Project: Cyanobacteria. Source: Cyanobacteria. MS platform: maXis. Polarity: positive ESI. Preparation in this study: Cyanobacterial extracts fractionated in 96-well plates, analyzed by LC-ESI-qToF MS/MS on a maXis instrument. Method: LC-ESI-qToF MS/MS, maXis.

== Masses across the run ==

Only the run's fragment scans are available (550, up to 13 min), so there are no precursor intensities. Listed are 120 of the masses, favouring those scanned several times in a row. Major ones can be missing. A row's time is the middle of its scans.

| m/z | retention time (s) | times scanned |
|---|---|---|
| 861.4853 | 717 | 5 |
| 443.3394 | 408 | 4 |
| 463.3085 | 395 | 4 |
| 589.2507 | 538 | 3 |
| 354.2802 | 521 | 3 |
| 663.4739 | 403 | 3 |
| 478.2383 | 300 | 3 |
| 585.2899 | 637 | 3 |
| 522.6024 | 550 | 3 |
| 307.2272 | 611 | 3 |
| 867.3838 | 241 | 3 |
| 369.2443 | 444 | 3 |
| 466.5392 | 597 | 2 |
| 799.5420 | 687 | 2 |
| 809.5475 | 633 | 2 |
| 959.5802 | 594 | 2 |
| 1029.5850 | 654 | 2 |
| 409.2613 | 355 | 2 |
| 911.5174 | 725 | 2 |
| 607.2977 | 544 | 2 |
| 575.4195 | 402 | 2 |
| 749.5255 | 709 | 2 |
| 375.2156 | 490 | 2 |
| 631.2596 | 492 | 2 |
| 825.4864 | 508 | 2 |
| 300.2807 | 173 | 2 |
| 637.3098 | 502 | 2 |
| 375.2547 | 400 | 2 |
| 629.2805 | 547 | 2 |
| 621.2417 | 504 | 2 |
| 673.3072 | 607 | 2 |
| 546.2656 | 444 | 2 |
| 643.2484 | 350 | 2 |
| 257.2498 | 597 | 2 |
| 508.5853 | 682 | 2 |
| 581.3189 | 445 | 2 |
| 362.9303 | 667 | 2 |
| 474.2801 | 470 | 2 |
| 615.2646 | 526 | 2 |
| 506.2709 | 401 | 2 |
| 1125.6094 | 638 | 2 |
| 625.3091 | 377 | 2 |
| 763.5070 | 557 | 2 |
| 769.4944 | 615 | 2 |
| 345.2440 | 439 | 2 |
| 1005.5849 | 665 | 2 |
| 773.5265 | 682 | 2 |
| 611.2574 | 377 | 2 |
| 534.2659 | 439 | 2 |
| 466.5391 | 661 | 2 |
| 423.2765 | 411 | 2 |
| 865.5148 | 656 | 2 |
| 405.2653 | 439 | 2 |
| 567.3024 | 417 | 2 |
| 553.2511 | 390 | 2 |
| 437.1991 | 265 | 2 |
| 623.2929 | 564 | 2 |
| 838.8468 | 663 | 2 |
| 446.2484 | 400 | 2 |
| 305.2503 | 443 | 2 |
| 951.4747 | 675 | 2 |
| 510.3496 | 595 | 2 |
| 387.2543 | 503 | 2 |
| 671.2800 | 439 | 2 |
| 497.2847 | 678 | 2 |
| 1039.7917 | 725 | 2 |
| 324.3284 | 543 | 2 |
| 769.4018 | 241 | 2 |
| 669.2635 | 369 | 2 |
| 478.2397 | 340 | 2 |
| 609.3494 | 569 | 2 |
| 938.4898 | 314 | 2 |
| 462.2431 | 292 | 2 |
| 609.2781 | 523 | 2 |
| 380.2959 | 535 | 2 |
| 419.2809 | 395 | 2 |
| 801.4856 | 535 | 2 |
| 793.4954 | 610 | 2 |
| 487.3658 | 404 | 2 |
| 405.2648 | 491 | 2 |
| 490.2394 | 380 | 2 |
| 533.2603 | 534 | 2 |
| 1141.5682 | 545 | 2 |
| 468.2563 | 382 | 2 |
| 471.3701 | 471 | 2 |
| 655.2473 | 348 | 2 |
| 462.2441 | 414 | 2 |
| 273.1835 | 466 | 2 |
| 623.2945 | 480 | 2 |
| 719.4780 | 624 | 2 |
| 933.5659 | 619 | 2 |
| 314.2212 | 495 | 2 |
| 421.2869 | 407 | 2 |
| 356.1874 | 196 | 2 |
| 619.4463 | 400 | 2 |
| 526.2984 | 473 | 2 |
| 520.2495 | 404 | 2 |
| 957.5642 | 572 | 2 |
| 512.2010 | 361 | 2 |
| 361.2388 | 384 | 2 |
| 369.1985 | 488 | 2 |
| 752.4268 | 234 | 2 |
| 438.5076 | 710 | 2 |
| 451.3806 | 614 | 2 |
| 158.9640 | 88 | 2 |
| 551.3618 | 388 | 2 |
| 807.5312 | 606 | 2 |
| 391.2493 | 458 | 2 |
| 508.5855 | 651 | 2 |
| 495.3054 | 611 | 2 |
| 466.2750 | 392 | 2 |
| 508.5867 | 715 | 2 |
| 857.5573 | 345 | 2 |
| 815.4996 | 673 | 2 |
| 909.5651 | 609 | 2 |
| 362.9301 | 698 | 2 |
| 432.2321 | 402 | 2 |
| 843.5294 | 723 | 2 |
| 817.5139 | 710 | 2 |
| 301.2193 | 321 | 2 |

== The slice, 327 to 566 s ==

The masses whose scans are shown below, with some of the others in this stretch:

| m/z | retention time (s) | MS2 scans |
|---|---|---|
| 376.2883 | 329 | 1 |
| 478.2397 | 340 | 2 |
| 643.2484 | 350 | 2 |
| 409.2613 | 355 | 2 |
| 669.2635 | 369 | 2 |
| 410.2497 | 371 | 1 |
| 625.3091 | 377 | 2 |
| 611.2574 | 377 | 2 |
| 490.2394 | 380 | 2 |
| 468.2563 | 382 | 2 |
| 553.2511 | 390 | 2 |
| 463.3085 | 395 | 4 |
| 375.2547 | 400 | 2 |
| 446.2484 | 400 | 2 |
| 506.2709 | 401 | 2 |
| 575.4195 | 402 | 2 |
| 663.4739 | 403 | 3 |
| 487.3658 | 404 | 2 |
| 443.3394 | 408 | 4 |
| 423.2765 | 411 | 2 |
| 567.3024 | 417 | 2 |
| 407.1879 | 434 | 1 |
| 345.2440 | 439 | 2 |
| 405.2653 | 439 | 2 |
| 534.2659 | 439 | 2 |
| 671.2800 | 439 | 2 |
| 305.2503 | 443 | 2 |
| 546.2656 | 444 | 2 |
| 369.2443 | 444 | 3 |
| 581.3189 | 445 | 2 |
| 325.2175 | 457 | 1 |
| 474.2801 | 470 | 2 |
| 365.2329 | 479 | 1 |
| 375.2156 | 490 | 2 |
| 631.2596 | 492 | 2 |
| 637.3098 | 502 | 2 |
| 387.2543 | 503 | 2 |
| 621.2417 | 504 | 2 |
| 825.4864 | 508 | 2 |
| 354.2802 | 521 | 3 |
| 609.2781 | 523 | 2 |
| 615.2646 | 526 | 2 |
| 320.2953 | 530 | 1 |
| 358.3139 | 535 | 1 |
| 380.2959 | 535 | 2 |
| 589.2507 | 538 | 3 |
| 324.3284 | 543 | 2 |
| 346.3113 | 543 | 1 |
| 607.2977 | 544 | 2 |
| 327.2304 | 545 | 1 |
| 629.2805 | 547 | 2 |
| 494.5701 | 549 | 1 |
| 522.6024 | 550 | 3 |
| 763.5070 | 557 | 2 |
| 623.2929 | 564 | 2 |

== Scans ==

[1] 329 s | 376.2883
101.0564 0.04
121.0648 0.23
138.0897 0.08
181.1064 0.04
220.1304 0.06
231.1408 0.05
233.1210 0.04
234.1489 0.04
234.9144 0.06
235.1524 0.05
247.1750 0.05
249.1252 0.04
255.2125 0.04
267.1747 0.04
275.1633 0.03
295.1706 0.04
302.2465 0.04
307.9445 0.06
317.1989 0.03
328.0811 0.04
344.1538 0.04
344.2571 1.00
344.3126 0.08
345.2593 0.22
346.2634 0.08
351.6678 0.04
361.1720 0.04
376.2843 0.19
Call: Ion formula probably C23H38NO3+.
Peak assignments: 376.2843 C23H38NO3+ precursor; 344.2571 C22H34NO2+ loss of CH4O; 255.2125 C19H27+; 234.1489 C14H20NO2+; 138.0897 C8H12NO+; 121.0648 C8H9O+

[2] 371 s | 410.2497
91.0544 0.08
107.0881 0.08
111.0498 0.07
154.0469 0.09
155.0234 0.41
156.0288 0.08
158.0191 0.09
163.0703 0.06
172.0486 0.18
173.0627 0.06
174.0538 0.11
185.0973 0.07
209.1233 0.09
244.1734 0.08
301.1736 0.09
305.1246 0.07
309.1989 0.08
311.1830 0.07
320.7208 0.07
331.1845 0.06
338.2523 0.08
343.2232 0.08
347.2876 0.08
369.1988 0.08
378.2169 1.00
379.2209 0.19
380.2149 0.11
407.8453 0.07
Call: Ion formula probably C23H37ClNO3+. This scan alone may not settle the call.
Chance of each structure for C23H36ClNO3 [M+H]+: Malyngamide Y, CCCCCC(CC=CCCC(=O)NCC(=CCl)C1=CCCC(C)C1=O)OC, p=21%; something else, p=79%
Peak assignments: 378.2169 C22H33ClNO2+ loss of CH4O; 331.1845 C21H28ClO+; 309.1989 C19H30ClO+; 301.1736 C20H26Cl+; 185.0973 C13H13O+; 174.0538 C10H8NO2+; 91.0544 C7H7+

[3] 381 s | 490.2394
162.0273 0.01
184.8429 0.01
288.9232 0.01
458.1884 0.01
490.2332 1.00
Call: Ion formula probably C25H38ClNNaO5+. This ion alone may not settle the call.

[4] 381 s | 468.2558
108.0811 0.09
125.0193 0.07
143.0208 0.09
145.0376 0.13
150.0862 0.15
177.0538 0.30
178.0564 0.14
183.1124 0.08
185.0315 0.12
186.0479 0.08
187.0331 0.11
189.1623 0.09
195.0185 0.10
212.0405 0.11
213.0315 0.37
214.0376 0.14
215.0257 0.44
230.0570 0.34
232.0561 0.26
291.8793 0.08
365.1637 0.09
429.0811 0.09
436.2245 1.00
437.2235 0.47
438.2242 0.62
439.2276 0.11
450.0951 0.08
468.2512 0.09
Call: [M+H]+ of C25H38ClNO5; a weak lead is Malyngamide T, CCCCCCCC(CC=CCCC(=O)NCC(=CCl)Cc1cc(OC)cc(=O)o1)OC or something close to it. This scan alone may not settle the call.
Chance of each structure for C25H38ClNO5 [M+H]+: Malyngamide T, CCCCCCCC(CC=CCCC(=O)NCC(=CCl)Cc1cc(OC)cc(=O)o1)OC, p=24%; something else, p=76%
Peak assignments: 468.2512 C25H39ClNO5+ precursor; 436.2245 C24H35ClNO4+ loss of CH4O; 365.1637 C24H26ClO+; 230.0570 C10H13ClNO3+; 215.0257 C13H8ClO+; 195.0185 C10H8ClO2+; 189.1623 C14H21+; 177.0538 C10H9O3+; 108.0811 C7H10N+

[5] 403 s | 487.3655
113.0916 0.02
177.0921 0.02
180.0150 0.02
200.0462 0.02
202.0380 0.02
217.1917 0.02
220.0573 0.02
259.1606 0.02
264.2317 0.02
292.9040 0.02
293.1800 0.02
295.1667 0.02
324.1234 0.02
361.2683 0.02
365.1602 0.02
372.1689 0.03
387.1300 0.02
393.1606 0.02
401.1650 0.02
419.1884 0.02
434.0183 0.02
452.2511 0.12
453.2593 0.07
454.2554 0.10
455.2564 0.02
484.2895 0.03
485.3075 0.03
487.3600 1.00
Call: Ion formula probably C25H52NaO7+. This ion alone may not settle the call.

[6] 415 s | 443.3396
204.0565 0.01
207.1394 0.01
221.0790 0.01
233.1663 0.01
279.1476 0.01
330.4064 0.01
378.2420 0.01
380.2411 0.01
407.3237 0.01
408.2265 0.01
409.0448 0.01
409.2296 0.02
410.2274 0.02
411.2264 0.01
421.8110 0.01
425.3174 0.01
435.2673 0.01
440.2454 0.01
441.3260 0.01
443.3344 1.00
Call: Ion formula probably C23H48NaO6+. This ion alone may not settle the call.

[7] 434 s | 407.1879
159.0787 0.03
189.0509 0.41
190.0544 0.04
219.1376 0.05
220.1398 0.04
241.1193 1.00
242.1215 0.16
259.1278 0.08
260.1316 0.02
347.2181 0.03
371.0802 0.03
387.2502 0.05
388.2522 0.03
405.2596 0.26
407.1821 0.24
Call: Ion C23H28NaO5+, likely [M+Na]+ of C23H28O5; structure open.
Peak assignments: 407.1821 C23H28NaO5+ precursor; 259.1278 C14H20NaO3+; 189.0509 C9H10NaO3+

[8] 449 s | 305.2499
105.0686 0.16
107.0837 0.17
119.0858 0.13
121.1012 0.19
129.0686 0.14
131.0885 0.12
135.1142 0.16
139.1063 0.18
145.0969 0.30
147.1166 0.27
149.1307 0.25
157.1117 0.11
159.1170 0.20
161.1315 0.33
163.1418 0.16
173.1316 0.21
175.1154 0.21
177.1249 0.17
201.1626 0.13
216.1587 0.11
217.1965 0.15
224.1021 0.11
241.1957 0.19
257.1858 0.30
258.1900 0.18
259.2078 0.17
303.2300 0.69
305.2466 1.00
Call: Ion formula probably C20H33O2+.

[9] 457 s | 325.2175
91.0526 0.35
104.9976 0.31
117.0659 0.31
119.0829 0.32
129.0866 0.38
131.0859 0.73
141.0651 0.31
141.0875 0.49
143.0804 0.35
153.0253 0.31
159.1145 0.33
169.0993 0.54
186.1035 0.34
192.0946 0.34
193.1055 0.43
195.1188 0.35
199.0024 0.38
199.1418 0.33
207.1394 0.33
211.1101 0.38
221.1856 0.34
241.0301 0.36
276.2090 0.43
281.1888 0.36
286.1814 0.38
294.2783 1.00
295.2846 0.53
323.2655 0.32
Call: Ion formula probably C20H30NaO2+. This ion alone may not settle the call.

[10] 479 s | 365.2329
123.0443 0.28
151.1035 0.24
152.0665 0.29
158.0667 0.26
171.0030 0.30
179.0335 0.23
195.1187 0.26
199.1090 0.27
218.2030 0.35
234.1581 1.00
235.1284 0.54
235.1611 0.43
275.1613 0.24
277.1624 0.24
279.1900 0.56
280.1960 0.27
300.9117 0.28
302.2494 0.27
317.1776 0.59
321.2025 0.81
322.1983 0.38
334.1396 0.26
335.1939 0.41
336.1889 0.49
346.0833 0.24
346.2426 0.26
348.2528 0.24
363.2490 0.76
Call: Ion formula probably C19H34NaO5+. This scan alone may not settle the call.

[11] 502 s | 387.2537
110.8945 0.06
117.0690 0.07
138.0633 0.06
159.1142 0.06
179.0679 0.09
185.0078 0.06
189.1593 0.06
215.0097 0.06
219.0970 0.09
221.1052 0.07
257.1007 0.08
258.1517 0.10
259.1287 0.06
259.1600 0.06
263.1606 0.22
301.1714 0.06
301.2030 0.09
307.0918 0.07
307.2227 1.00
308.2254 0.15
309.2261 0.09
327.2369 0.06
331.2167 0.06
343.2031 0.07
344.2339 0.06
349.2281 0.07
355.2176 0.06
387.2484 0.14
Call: Ion formula probably C24H35O4+. This scan alone may not settle the call. Some main peaks are unassigned, so the spectrum may be mixed.

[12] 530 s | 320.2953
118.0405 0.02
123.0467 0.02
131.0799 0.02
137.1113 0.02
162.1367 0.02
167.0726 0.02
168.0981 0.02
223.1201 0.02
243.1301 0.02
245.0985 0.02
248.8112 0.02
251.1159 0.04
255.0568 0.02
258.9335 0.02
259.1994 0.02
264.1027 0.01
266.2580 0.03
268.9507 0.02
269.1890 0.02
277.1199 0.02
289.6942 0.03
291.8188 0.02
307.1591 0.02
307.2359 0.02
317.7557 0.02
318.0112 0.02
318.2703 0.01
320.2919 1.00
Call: Ion formula probably C19H39NNaO+. This ion alone may not settle the call.

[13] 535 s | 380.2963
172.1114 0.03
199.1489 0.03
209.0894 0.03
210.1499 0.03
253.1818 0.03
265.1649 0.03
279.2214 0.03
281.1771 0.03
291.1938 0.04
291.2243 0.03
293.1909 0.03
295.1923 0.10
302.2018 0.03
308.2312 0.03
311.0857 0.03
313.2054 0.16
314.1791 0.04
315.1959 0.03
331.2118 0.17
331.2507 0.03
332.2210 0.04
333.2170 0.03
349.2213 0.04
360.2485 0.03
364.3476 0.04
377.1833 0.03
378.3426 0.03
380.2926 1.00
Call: Ion formula probably C24H39NNaO+. This ion alone may not settle the call.

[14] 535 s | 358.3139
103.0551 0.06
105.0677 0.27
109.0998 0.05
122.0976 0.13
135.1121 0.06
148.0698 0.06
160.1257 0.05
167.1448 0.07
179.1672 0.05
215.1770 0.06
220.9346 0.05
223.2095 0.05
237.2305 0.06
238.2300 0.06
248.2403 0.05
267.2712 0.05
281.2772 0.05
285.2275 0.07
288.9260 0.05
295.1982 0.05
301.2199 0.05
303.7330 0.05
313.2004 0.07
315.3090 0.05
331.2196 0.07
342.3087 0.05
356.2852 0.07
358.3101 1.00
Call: Ion formula probably C24H40NO+. This scan alone may not settle the call.

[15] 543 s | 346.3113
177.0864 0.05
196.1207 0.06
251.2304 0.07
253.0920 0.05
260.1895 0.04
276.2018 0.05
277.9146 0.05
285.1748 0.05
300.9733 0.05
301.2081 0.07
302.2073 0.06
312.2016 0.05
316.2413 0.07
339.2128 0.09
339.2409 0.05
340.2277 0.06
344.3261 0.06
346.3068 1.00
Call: Ion formula probably C23H40NO+. This scan alone may not settle the call.

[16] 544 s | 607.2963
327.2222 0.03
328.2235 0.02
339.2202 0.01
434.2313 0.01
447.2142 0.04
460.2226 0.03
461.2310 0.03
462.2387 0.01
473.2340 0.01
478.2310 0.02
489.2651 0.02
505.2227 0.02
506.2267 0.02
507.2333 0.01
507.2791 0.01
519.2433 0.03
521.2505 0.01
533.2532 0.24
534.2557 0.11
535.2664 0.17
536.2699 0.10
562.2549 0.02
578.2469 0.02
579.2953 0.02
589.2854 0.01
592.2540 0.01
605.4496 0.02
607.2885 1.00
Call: Ion formula probably C36H39N4O5+. This ion alone may not settle the call.
Peak assignments: 607.2885 C36H39N4O5+ precursor; 589.2854 C36H37N4O4+ loss of H2O; 579.2953 C35H39N4O4+ loss of CO; 535.2664 C33H35N4O3+ loss of C3H4O2; 533.2532 C33H33N4O3+ loss of C3H6O2; 521.2505 C32H33N4O3+ loss of C4H6O2; 519.2433 C32H31N4O3+ loss of C4H8O2; 505.2227 C31H29N4O3+; 434.2313 C27H32NO4+

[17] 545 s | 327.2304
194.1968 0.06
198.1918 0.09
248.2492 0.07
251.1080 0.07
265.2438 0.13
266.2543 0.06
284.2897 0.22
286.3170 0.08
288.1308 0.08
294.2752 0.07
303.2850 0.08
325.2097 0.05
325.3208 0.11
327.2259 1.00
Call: Composition C20H32NaO2+; not identified further. This ion alone may not settle the call.

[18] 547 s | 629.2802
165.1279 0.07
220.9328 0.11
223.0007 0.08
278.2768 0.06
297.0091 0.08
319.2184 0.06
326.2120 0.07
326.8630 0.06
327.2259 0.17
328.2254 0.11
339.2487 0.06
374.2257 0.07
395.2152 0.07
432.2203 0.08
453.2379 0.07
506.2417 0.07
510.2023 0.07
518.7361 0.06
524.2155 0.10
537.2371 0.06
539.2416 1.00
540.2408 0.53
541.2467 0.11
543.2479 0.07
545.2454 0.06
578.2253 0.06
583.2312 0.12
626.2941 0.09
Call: Ion formula probably C36H38N4NaO5+. This scan alone may not settle the call.
Peak assignments: 583.2312 C34H32N4NaO4+ loss of C2H6O; 319.2184 C22H27N2+; 165.1279 C11H17O+

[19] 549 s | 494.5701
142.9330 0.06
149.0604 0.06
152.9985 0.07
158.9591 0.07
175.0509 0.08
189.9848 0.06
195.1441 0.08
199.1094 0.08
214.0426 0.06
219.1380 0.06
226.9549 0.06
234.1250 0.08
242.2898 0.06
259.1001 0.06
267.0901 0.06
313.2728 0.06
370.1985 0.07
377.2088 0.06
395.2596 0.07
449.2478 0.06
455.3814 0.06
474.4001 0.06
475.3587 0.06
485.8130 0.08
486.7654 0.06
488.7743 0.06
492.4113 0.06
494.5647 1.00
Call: Ion formula probably C34H72N+. This scan alone may not settle the call.

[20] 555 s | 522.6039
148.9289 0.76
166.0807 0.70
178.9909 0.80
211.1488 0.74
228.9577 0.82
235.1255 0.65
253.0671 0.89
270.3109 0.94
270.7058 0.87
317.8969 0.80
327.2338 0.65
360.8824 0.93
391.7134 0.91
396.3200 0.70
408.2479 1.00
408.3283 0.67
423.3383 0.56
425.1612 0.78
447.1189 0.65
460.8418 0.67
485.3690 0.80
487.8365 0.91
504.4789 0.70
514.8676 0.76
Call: Ion formula probably C36H76N+. This scan alone may not settle the call.

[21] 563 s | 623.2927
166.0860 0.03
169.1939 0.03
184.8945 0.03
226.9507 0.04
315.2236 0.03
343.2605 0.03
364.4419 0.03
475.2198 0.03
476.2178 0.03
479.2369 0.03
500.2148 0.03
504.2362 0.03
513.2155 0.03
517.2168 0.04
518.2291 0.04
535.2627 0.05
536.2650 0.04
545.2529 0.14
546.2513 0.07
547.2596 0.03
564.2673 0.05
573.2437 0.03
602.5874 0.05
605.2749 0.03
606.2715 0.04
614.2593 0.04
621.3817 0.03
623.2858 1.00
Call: Ion formula probably C36H39N4O6+. This scan alone may not settle the call.
Peak assignments: 623.2858 C36H39N4O6+ precursor; 605.2749 C36H37N4O5+ loss of H2O; 545.2529 C34H33N4O3+ loss of C2H6O3; 535.2627 C34H35N2O4+ loss of C2H4N2O2; 517.2168 C33H29N2O4+; 504.2362 C30H34NO6+; 500.2148 C29H30N3O5+; 169.1939 C12H25+; 166.0860 C9H12NO2+

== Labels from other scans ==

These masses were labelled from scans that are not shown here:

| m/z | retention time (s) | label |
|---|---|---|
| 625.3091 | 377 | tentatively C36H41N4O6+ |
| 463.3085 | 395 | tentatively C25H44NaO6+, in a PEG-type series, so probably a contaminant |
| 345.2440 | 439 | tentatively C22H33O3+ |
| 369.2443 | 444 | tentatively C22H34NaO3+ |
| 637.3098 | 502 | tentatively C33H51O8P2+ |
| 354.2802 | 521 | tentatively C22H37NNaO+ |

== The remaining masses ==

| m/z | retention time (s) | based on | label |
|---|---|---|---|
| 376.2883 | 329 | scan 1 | tentatively C23H38NO3+ |
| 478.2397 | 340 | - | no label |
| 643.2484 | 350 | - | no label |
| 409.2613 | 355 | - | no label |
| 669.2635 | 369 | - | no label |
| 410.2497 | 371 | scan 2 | tentatively C23H37ClNO3+ |
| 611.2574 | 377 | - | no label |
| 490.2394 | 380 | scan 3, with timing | probably [M+Na]+ of the molecule that gives 468.2563 (tentatively Malyngamide T or an isomer) |
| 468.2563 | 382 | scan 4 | tentatively Malyngamide T or an isomer, C25H38ClNO5 [M+H]+ |
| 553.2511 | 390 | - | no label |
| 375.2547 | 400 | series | probably an ethoxylated polymer, one of a series 44.026 Da apart in neutral mass |
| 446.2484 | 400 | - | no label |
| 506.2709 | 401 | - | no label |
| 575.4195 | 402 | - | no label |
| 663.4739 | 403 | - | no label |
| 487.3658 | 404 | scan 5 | tentatively C25H52NaO7+ |
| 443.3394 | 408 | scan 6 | tentatively C23H48NaO6+ |
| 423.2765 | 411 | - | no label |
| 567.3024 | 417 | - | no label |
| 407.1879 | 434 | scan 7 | probably C23H28O5 [M+Na]+ |
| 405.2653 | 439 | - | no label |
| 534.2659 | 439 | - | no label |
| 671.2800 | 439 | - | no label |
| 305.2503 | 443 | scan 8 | tentatively C20H33O2+ |
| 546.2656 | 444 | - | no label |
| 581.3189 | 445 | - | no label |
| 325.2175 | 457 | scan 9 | tentatively C20H30NaO2+ |
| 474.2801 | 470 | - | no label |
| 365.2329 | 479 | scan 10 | tentatively C19H34NaO5+ |
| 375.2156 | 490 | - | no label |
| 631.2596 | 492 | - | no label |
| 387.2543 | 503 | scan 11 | tentatively C24H35O4+ (the spectrum may be mixed) |
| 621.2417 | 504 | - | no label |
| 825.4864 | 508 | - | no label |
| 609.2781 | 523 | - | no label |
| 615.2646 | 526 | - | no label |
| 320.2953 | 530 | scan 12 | tentatively C19H39NNaO+ |
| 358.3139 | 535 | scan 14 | tentatively C24H40NO+ |
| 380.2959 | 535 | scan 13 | tentatively C24H39NNaO+ |
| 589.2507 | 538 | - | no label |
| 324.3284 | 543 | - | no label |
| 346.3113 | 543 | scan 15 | tentatively C23H40NO+ |
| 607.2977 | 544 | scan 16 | tentatively C36H39N4O5+ |
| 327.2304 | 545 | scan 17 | probably C20H32NaO2+ |
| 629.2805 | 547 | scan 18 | tentatively C36H38N4NaO5+ |
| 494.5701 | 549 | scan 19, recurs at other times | tentatively C34H72N+ (perhaps background, or a peak's tail) |
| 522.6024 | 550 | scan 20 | tentatively C36H76N+ |
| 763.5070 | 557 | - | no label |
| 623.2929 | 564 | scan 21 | tentatively C36H39N4O6+ |

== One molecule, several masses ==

- At 382 s, 2 masses probably come from one molecule, tentatively Malyngamide T or an isomer (C25H38ClNO5): 468.2563 [M+H]+ and 490.2394 [M+Na]+.